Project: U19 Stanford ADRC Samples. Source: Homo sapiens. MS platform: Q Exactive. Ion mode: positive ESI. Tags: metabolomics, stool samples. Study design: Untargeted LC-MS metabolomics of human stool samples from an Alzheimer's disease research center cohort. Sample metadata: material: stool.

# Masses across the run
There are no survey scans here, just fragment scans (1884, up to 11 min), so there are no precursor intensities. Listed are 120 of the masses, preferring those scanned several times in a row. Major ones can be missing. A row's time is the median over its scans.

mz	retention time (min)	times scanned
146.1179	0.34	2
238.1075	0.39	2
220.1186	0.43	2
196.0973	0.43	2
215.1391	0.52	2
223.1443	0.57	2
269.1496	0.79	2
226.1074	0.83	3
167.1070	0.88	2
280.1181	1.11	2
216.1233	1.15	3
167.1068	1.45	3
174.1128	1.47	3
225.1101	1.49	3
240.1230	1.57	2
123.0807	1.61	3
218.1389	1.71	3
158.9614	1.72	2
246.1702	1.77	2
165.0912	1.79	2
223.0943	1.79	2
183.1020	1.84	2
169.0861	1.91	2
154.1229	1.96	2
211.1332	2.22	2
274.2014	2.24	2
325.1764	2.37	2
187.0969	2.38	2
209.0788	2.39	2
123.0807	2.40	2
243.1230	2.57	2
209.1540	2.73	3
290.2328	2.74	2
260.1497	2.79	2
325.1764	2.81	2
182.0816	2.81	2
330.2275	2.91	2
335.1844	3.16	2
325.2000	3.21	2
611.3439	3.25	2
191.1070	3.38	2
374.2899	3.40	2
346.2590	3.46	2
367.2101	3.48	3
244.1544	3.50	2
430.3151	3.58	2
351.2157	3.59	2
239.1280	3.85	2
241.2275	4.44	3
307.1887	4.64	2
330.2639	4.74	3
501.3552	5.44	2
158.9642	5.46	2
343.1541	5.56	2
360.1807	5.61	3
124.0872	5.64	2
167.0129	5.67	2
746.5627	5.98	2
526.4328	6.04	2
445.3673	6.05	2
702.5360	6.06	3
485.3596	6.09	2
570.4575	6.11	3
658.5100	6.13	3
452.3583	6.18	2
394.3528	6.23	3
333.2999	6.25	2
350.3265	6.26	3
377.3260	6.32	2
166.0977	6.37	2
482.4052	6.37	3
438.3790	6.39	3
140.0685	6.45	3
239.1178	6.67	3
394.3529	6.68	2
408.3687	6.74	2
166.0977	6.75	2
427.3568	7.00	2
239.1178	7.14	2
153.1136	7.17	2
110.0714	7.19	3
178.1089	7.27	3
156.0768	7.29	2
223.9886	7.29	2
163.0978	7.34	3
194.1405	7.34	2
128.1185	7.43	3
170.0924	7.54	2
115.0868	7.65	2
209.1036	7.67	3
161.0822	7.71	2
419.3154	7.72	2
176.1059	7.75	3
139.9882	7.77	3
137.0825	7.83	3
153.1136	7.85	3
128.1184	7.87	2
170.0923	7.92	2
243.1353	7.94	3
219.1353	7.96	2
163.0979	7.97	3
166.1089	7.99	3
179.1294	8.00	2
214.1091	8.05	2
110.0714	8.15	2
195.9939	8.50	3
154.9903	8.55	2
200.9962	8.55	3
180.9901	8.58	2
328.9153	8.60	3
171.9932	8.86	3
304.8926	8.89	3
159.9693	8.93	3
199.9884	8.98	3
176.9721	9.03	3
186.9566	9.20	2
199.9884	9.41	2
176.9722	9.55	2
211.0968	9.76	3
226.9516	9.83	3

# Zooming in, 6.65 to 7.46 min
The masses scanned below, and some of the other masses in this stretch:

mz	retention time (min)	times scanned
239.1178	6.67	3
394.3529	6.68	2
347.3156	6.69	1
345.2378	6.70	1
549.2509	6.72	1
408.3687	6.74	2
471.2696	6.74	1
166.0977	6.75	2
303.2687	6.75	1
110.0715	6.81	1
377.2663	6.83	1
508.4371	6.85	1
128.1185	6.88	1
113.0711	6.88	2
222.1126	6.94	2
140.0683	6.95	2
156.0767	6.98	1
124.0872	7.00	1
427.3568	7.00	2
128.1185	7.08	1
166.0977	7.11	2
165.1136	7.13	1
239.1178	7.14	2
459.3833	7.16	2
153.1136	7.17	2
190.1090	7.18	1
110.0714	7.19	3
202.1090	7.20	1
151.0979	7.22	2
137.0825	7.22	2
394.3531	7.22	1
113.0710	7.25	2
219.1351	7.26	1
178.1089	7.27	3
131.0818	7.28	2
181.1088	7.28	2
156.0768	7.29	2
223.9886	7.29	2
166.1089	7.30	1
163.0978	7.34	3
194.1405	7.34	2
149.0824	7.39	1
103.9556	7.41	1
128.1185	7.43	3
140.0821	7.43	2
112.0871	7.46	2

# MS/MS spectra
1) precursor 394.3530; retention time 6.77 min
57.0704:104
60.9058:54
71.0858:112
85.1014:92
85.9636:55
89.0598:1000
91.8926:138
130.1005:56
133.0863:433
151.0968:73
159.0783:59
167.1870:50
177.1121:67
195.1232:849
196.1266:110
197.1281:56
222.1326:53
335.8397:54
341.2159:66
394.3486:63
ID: Ion C21H48NO5+, likely [M+NH4]+ of C21H44O5; structure open. Likely class: Organooxygen compounds.
Annotated peaks: 195.1232 = C8H19O5+ (C13H29N lost) | 151.0968 = C6H15O4+ | 85.1014 = C6H13+ | 71.0858 = C5H11+ | 57.0704 = C4H9+
Ranked candidates for C21H44O5 [M+NH4]+: 2-[2-[2-(2-tridecoxyethoxy)ethoxy]ethoxy]ethanol, CCCCCCCCCCCCCOCCOCCOCCOCCO (0.13) | 2-[2-[2-(2-tridecan-7-yloxyethoxy)ethoxy]ethoxy]ethanol, CCCCCCC(CCCCCC)OCCOCCOCCOCCO (0.06) | CCCCCCCCCCCC(C)OCCOCCOCCOCCO (in silico) (0.04) | not listed (0.77)

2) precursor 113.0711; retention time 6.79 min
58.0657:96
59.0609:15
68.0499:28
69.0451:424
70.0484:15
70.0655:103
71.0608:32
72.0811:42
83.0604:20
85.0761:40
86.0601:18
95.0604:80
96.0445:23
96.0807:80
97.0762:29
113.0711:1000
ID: Ion C5H9N2O+, likely [M+H]+ of C5H8N2O; structure open.
Annotated peaks: 113.0711 = C5H9N2O+ precursor | 96.0445 = C5H6NO+ (NH3 lost) | 95.0604 = C5H7N2+ (H2O lost) | 86.0601 = C4H8NO+ (HCN lost) | 85.0761 = C4H9N2+ (CO lost) | 83.0604 = C4H7N2+ (CH2O lost) | 71.0608 = C3H7N2+ (C2H2O lost) | 70.0655 = C4H8N+ (HNCO lost) | 69.0451 = C3H5N2+ (C2H4O lost) | 68.0499 = C4H6N+ (CH3NO lost) | 58.0657 = C3H8N+ (C2HNO lost)
Ranked candidates for C5H8N2O [M+H]+: OCCn1ccnc1 (0.25) | not listed (0.75)

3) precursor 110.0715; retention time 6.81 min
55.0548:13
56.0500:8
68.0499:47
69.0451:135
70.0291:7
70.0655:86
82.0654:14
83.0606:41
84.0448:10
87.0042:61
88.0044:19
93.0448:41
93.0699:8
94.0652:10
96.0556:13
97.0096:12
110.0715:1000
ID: The ion is C5H8N3+.
Annotated peaks: 110.0715 = C5H8N3+ precursor | 96.0556 = C4H6N3+ (CH2 lost) | 93.0448 = C5H5N2+ (NH3 lost) | 83.0606 = C4H7N2+ (HCN lost) | 70.0655 = C4H8N+ (CN2 lost) | 69.0451 = C3H5N2+ (C2H3N lost) | 68.0499 = C4H6N+ (CH2N2 lost) | 56.0500 = C3H6N+ (C2H2N2 lost) | 55.0548 = C4H7+ (CHN3 lost)

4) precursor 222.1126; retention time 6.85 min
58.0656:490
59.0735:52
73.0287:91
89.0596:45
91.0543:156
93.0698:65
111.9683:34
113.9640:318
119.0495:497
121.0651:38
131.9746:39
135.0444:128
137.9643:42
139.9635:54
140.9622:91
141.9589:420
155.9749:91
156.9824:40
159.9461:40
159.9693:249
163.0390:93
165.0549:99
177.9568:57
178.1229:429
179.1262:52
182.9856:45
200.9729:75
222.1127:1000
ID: The ion is C12H16NO3+.
Annotated peaks: 222.1127 = C12H16NO3+ precursor | 178.1229 = C11H16NO+ (CO2 lost) | 165.0549 = C9H9O3+ (C3H7N lost) | 163.0390 = C9H7O3+ (C3H9N lost) | 135.0444 = C8H7O2+ (C4H9NO lost) | 121.0651 = C8H9O+ (C4H7NO2 lost) | 119.0495 = C8H7O+ (C4H9NO2 lost) | 93.0698 = C7H9+ (C5H7NO3 lost) | 91.0543 = C7H7+ (C5H9NO3 lost) | 73.0287 = C3H5O2+ (C9H11NO lost) | 58.0656 = C3H8N+ (C9H8O3 lost)

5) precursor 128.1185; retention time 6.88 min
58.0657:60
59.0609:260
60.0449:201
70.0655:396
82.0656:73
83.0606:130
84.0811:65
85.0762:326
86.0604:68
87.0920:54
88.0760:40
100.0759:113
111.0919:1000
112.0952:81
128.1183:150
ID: The ion is C6H14N3+.
Annotated peaks: 128.1183 = C6H14N3+ precursor | 111.0919 = C6H11N2+ (NH3 lost) | 87.0920 = C4H11N2+ (C2H3N lost) | 85.0762 = C4H9N2+ (C2H5N lost) | 84.0811 = C5H10N+ (CH4N2 lost) | 83.0606 = C4H7N2+ (C2H7N lost) | 82.0656 = C5H8N+ (CH6N2 lost) | 70.0655 = C4H8N+ (C2H6N2 lost) | 59.0609 = C2H7N2+ (C4H7N lost) | 58.0657 = C3H8N+ (C3H6N2 lost)
Ranked candidates for C6H13N3 [M+H]+: 2-(2-methyl-4,5-dihydroimidazol-1-yl)ethanamine, CC1=NCCN1CCN (0.10) | not listed (0.90)

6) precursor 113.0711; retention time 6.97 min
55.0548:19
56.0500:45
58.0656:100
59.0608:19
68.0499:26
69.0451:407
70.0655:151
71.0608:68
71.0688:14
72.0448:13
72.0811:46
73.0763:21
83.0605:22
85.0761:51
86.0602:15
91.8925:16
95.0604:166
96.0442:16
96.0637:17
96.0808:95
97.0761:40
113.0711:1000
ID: Ion C5H9N2O+, likely [M+H]+ of C5H8N2O; structure open.
Annotated peaks: 113.0711 = C5H9N2O+ precursor | 95.0604 = C5H7N2+ (H2O lost) | 85.0761 = C4H9N2+ (CO lost) | 83.0605 = C4H7N2+ (CH2O lost) | 71.0608 = C3H7N2+ (C2H2O lost) | 70.0655 = C4H8N+ (HNCO lost) | 69.0451 = C3H5N2+ (C2H4O lost) | 68.0499 = C4H6N+ (CH3NO lost) | 59.0608 = C2H7N2+ (C3H2O lost) | 58.0656 = C3H8N+ (C2HNO lost) | 56.0500 = C3H6N+ (C2H3NO lost) | 55.0548 = C4H7+ (CH2N2O lost)
Ranked candidates for C5H8N2O [M+H]+: OCCn1ccnc1 (0.25) | not listed (0.75)

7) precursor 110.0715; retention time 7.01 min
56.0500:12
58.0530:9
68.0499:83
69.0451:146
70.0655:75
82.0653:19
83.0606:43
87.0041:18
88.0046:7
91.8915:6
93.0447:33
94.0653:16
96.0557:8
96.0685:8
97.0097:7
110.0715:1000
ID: The ion is C5H8N3+.
Annotated peaks: 110.0715 = C5H8N3+ precursor | 96.0557 = C4H6N3+ (CH2 lost) | 93.0447 = C5H5N2+ (NH3 lost) | 83.0606 = C4H7N2+ (HCN lost) | 70.0655 = C4H8N+ (CN2 lost) | 69.0451 = C3H5N2+ (C2H3N lost) | 68.0499 = C4H6N+ (CH2N2 lost) | 56.0500 = C3H6N+ (C2H2N2 lost)

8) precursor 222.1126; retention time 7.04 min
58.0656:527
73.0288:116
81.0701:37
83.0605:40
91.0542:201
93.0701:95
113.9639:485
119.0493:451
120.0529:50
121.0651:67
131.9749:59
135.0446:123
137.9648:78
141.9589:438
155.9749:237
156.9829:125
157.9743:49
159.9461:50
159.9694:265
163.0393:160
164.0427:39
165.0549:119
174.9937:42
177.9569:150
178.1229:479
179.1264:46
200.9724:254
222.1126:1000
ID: The ion is C12H16NO3+.
Annotated peaks: 222.1126 = C12H16NO3+ precursor | 178.1229 = C11H16NO+ (CO2 lost) | 165.0549 = C9H9O3+ (C3H7N lost) | 163.0393 = C9H7O3+ (C3H9N lost) | 135.0446 = C8H7O2+ (C4H9NO lost) | 121.0651 = C8H9O+ (C4H7NO2 lost) | 119.0493 = C8H7O+ (C4H9NO2 lost) | 93.0701 = C7H9+ (C5H7NO3 lost) | 91.0542 = C7H7+ (C5H9NO3 lost) | 81.0701 = C6H9+ (C6H7NO3 lost) | 73.0288 = C3H5O2+ (C9H11NO lost) | 58.0656 = C3H8N+ (C9H8O3 lost)

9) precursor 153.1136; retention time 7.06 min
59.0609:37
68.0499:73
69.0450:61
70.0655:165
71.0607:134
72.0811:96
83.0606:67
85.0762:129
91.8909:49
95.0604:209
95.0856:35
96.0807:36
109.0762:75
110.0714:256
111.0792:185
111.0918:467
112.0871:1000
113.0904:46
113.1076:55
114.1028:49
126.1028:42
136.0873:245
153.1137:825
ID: The ion is C7H13N4+.
Annotated peaks: 153.1137 = C7H13N4+ precursor | 136.0873 = C7H10N3+ (NH3 lost) | 126.1028 = C6H12N3+ (HCN lost) | 114.1028 = C5H12N3+ (C2HN lost) | 113.1076 = C6H13N2+ (CN2 lost) | 112.0871 = C5H10N3+ (C2H3N lost) | 111.0918 = C6H11N2+ (CH2N2 lost) | 110.0714 = C5H8N3+ (C2H5N lost) | 109.0762 = C6H9N2+ (CH4N2 lost) | 95.0604 = C5H7N2+ (C2H6N2 lost) | 85.0762 = C4H9N2+ (C3H4N2 lost) | 83.0606 = C4H7N2+ (C3H6N2 lost) | 72.0811 = C4H10N+ (C3H3N3 lost) | 71.0607 = C3H7N2+ (C4H6N2 lost) | 70.0655 = C4H8N+ (C3H5N3 lost) | 69.0450 = C3H5N2+ (C4H8N2 lost) | 68.0499 = C4H6N+ (C3H7N3 lost)

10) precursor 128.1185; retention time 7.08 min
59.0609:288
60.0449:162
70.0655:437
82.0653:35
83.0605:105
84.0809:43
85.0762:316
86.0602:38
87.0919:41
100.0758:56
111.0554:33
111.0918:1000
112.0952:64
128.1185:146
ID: The ion is C6H14N3+.
Annotated peaks: 128.1185 = C6H14N3+ precursor | 111.0918 = C6H11N2+ (NH3 lost) | 87.0919 = C4H11N2+ (C2H3N lost) | 85.0762 = C4H9N2+ (C2H5N lost) | 84.0809 = C5H10N+ (CH4N2 lost) | 83.0605 = C4H7N2+ (C2H7N lost) | 70.0655 = C4H8N+ (C2H6N2 lost) | 59.0609 = C2H7N2+ (C4H7N lost)
Ranked candidates for C6H13N3 [M+H]+: 2-(2-methyl-4,5-dihydroimidazol-1-yl)ethanamine, CC1=NCCN1CCN (0.10) | not listed (0.90)

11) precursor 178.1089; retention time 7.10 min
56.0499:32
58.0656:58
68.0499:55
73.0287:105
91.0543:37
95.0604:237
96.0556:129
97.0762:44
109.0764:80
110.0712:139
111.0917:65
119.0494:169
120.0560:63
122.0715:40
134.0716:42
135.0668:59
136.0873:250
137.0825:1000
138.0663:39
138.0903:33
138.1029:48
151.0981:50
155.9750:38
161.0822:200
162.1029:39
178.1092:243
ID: The ion is C8H12N5+.
Annotated peaks: 178.1092 = C8H12N5+ precursor | 161.0822 = C8H9N4+ (NH3 lost) | 151.0981 = C7H11N4+ (HCN lost) | 138.1029 = C7H12N3+ (CN2 lost) | 137.0825 = C6H9N4+ (C2H3N lost) | 136.0873 = C7H10N3+ (CH2N2 lost) | 135.0668 = C6H7N4+ (C2H5N lost) | 134.0716 = C7H8N3+ (CH4N2 lost) | 120.0560 = C6H6N3+ (C2H6N2 lost) | 111.0917 = C6H11N2+ (C2HN3 lost) | 110.0712 = C5H8N3+ (C3H4N2 lost) | 109.0764 = C6H9N2+ (C2H3N3 lost) | 97.0762 = C5H9N2+ (C3H3N3 lost) | 96.0556 = C4H6N3+ (C4H6N2 lost) | 95.0604 = C5H7N2+ (C3H5N3 lost) | 68.0499 = C4H6N+ (C4H6N4 lost) | 58.0656 = C3H8N+ (C5H4N4 lost)

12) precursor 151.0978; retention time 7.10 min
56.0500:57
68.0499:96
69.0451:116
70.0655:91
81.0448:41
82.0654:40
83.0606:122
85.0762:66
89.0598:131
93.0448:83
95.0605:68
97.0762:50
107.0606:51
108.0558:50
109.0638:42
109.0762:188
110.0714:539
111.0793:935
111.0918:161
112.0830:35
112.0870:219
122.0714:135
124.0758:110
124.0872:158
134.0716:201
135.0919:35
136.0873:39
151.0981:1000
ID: The ion is C7H11N4+.
Annotated peaks: 151.0981 = C7H11N4+ precursor | 134.0716 = C7H8N3+ (NH3 lost) | 124.0872 = C6H10N3+ (HCN lost) | 122.0714 = C6H8N3+ (CH3N lost) | 112.0870 = C5H10N3+ (C2HN lost) | 111.0918 = C6H11N2+ (CN2 lost) | 110.0714 = C5H8N3+ (C2H3N lost) | 109.0762 = C6H9N2+ (CH2N2 lost) | 108.0558 = C5H6N3+ (C2H5N lost) | 107.0606 = C6H7N2+ (CH4N2 lost) | 97.0762 = C5H9N2+ (C2H2N2 lost) | 95.0605 = C5H7N2+ (C2H4N2 lost) | 93.0448 = C5H5N2+ (C2H6N2 lost) | 85.0762 = C4H9N2+ (C3H2N2 lost) | 83.0606 = C4H7N2+ (C3H4N2 lost) | 82.0654 = C5H8N+ (C2H3N3 lost) | 81.0448 = C4H5N2+ (C3H6N2 lost) | 70.0655 = C4H8N+ (C3H3N3 lost) | 69.0451 = C3H5N2+ (C4H6N2 lost) | 68.0499 = C4H6N+ (C3H5N3 lost) | 56.0500 = C3H6N+ (C4H5N3 lost)

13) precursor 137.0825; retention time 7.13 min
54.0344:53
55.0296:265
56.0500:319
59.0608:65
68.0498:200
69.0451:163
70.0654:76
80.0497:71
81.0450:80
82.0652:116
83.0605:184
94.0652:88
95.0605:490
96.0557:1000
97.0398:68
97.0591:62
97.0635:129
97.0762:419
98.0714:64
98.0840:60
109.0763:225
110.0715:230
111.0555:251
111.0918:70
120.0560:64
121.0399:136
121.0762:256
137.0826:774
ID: The ion is C6H9N4+.
Annotated peaks: 137.0826 = C6H9N4+ precursor | 120.0560 = C6H6N3+ (NH3 lost) | 110.0715 = C5H8N3+ (HCN lost) | 98.0714 = C4H8N3+ (C2HN lost) | 97.0762 = C5H9N2+ (CN2 lost) | 96.0557 = C4H6N3+ (C2H3N lost) | 95.0605 = C5H7N2+ (CH2N2 lost) | 83.0605 = C4H7N2+ (C2H2N2 lost) | 82.0652 = C5H8N+ (CHN3 lost) | 81.0450 = C4H5N2+ (C2H4N2 lost) | 80.0497 = C5H6N+ (CH3N3 lost) | 70.0654 = C4H8N+ (C2HN3 lost) | 69.0451 = C3H5N2+ (C3H4N2 lost) | 68.0498 = C4H6N+ (C2H3N3 lost) | 59.0608 = C2H7N2+ (C4H2N2 lost) | 56.0500 = C3H6N+ (C3H3N3 lost) | 55.0296 = C2H3N2+ (C4H6N2 lost) | 54.0344 = C3H4N+ (C3H5N3 lost)

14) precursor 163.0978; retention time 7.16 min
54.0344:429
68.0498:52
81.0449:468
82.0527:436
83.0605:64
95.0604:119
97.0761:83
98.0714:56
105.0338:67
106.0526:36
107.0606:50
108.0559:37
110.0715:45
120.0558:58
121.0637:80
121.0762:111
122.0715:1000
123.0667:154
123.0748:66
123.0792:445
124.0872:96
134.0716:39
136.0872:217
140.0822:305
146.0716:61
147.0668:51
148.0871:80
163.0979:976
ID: The ion is C8H11N4+.
Annotated peaks: 163.0979 = C8H11N4+ precursor | 147.0668 = C7H7N4+ (CH4 lost) | 146.0716 = C8H8N3+ (NH3 lost) | 136.0872 = C7H10N3+ (HCN lost) | 124.0872 = C6H10N3+ (C2HN lost) | 123.0792 = C6H9N3+• | 123.0667 = C5H7N4+ (C3H4 lost) | 122.0715 = C6H8N3+ (C2H3N lost) | 121.0762 = C7H9N2+ (CH2N2 lost) | 120.0558 = C6H6N3+ (C2H5N lost) | 110.0715 = C5H8N3+ (C3H3N lost) | 107.0606 = C6H7N2+ (C2H4N2 lost) | 98.0714 = C4H8N3+ (C4H3N lost) | 97.0761 = C5H9N2+ (C3H2N2 lost) | 95.0604 = C5H7N2+ (C3H4N2 lost) | 83.0605 = C4H7N2+ (C4H4N2 lost) | 81.0449 = C4H5N2+ (C4H6N2 lost) | 68.0498 = C4H6N+ (C4H5N3 lost) | 54.0344 = C3H4N+ (C5H7N3 lost)

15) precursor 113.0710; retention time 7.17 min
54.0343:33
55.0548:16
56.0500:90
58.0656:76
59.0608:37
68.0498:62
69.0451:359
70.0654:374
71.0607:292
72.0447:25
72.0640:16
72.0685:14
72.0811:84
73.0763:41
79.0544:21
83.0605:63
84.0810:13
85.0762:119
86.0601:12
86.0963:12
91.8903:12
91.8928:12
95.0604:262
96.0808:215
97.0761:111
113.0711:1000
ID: Ion C5H9N2O+, likely [M+H]+ of C5H8N2O; structure open.
Annotated peaks: 113.0711 = C5H9N2O+ precursor | 95.0604 = C5H7N2+ (H2O lost) | 85.0762 = C4H9N2+ (CO lost) | 83.0605 = C4H7N2+ (CH2O lost) | 72.0447 = C3H6NO+ (C2H3N lost) | 71.0607 = C3H7N2+ (C2H2O lost) | 70.0654 = C4H8N+ (HNCO lost) | 69.0451 = C3H5N2+ (C2H4O lost) | 68.0498 = C4H6N+ (CH3NO lost) | 59.0608 = C2H7N2+ (C3H2O lost) | 58.0656 = C3H8N+ (C2HNO lost) | 56.0500 = C3H6N+ (C2H3NO lost) | 55.0548 = C4H7+ (CH2N2O lost) | 54.0343 = C3H4N+ (C2H5NO lost)
Ranked candidates for C5H8N2O [M+H]+: OCCn1ccnc1 (0.24) | not listed (0.76)

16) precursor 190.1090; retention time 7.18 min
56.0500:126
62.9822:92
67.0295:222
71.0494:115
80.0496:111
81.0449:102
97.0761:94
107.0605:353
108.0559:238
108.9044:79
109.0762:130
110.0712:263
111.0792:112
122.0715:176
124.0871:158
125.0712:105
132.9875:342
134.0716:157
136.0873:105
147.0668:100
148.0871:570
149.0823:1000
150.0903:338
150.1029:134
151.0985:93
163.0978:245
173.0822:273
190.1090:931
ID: The ion is C9H12N5+.
Annotated peaks: 190.1090 = C9H12N5+ precursor | 173.0822 = C9H9N4+ (NH3 lost) | 163.0978 = C8H11N4+ (HCN lost) | 151.0985 = C7H11N4+ (C2HN lost) | 150.1029 = C8H12N3+ (CN2 lost) | 150.0903 = C7H10N4+• | 149.0823 = C7H9N4+ (C2H3N lost) | 148.0871 = C8H10N3+ (CH2N2 lost) | 147.0668 = C7H7N4+ (C2H5N lost) | 136.0873 = C7H10N3+ (C2H2N2 lost) | 134.0716 = C7H8N3+ (C2H4N2 lost) | 124.0871 = C6H10N3+ (C3H2N2 lost) | 122.0715 = C6H8N3+ (C3H4N2 lost) | 110.0712 = C5H8N3+ (C4H4N2 lost) | 109.0762 = C6H9N2+ (C3H3N3 lost) | 108.0559 = C5H6N3+ (C4H6N2 lost) | 107.0605 = C6H7N2+ (C3H5N3 lost) | 97.0761 = C5H9N2+ (C4H3N3 lost) | 81.0449 = C4H5N2+ (C5H7N3 lost) | 80.0496 = C5H6N+ (C4H6N4 lost) | 67.0295 = C3H3N2+ (C6H9N3 lost) | 56.0500 = C3H6N+ (C6H6N4 lost)

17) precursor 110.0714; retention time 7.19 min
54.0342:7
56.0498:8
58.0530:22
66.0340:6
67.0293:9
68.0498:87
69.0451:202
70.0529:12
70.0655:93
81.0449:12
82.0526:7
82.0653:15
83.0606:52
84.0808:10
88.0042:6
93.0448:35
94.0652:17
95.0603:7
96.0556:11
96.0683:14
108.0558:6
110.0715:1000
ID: The ion is C5H8N3+.
Annotated peaks: 110.0715 = C5H8N3+ precursor | 96.0556 = C4H6N3+ (CH2 lost) | 93.0448 = C5H5N2+ (NH3 lost) | 83.0606 = C4H7N2+ (HCN lost) | 81.0449 = C4H5N2+ (CH3N lost) | 70.0655 = C4H8N+ (CN2 lost) | 69.0451 = C3H5N2+ (C2H3N lost) | 68.0498 = C4H6N+ (CH2N2 lost) | 67.0293 = C3H3N2+ (C2H5N lost) | 56.0498 = C3H6N+ (C2H2N2 lost)

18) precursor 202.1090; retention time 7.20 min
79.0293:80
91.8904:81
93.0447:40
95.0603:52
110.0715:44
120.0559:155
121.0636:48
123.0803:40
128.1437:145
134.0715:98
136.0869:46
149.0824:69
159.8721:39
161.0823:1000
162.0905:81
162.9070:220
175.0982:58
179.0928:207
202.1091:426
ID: The ion is C10H12N5+.
Annotated peaks: 202.1091 = C10H12N5+ precursor | 175.0982 = C9H11N4+ (HCN lost) | 161.0823 = C8H9N4+ (C2H3N lost) | 149.0824 = C7H9N4+ (C3H3N lost) | 136.0869 = C7H10N3+ (C3H2N2 lost) | 134.0715 = C7H8N3+ (C3H4N2 lost) | 120.0559 = C6H6N3+ (C4H6N2 lost) | 110.0715 = C5H8N3+ (C5H4N2 lost) | 95.0603 = C5H7N2+ (C5H5N3 lost) | 93.0447 = C5H5N2+ (C5H7N3 lost) | 79.0293 = C4H3N2+ (C6H9N3 lost)

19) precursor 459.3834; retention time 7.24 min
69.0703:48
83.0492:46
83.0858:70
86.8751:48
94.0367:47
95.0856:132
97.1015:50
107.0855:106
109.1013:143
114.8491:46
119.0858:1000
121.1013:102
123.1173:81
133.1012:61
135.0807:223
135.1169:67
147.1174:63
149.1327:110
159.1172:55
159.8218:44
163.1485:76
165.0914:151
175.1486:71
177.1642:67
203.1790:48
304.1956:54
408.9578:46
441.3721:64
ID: The ion is C30H51O3+.
Annotated peaks: 441.3721 = C30H49O2+ (H2O lost) | 203.1790 = C15H23+ | 177.1642 = C13H21+ | 175.1486 = C13H19+ | 165.0914 = C10H13O2+ | 163.1485 = C12H19+ | 159.1172 = C12H15+ | 149.1327 = C11H17+ | 147.1174 = C11H15+ | 135.1169 = C10H15+ | 135.0807 = C9H11O+ | 133.1012 = C10H13+ | 123.1173 = C9H15+ | 121.1013 = C9H13+ | 119.0858 = C9H11+ | 109.1013 = C8H13+ | 107.0855 = C8H11+ | 97.1015 = C7H13+ | 95.0856 = C7H11+ | 83.0858 = C6H11+ | 83.0492 = C5H7O+ | 69.0703 = C5H9+

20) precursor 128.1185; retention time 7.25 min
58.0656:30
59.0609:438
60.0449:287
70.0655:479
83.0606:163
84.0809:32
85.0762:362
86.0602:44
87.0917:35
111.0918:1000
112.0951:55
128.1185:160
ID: The ion is C6H14N3+.
Annotated peaks: 128.1185 = C6H14N3+ precursor | 111.0918 = C6H11N2+ (NH3 lost) | 85.0762 = C4H9N2+ (C2H5N lost) | 83.0606 = C4H7N2+ (C2H7N lost) | 70.0655 = C4H8N+ (C2H6N2 lost) | 59.0609 = C2H7N2+ (C4H7N lost)
Ranked candidates for C6H13N3 [M+H]+: 2-(2-methyl-4,5-dihydroimidazol-1-yl)ethanamine, CC1=NCCN1CCN (0.10) | not listed (0.90)

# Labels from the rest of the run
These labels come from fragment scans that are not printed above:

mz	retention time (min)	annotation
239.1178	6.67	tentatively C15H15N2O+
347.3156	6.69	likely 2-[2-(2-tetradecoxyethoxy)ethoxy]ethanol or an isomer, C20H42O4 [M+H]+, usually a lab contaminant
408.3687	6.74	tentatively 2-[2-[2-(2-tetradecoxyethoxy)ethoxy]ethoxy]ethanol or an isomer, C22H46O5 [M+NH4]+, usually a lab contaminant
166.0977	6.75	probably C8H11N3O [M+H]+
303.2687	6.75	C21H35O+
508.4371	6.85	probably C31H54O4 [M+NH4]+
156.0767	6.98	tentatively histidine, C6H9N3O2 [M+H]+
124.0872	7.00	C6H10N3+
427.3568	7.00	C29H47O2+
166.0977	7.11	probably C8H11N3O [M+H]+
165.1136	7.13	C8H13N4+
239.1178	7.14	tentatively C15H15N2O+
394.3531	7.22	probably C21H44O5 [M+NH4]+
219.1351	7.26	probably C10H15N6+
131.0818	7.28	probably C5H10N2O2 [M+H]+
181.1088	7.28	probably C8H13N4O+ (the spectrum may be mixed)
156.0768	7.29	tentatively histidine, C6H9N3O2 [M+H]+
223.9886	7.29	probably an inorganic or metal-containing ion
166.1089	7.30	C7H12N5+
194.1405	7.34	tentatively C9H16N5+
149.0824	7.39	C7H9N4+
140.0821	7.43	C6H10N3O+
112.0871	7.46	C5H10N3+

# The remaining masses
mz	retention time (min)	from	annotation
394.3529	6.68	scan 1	probably C21H44O5 [M+NH4]+, in a PEG-type series, so probably a contaminant
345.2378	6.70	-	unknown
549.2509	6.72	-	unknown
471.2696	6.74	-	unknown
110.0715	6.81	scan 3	C5H8N3+
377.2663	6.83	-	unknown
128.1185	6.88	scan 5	C6H14N3+
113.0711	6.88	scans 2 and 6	probably C5H8N2O [M+H]+
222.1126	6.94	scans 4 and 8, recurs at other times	C12H16NO3+ (perhaps background, or a peak's tail)
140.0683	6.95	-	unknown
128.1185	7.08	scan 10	C6H14N3+
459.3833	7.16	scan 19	C30H51O3+
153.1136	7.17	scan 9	C7H13N4+
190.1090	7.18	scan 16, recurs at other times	C9H12N5+ (perhaps background, or a peak's tail)
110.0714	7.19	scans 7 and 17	C5H8N3+
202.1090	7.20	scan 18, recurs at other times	C10H12N5+ (perhaps background, or a peak's tail)
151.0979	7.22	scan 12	C7H11N4+
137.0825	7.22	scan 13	C6H9N4+
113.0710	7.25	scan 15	probably C5H8N2O [M+H]+
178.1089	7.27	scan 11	C8H12N5+
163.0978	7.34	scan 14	C8H11N4+
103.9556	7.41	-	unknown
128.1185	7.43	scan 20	C6H14N3+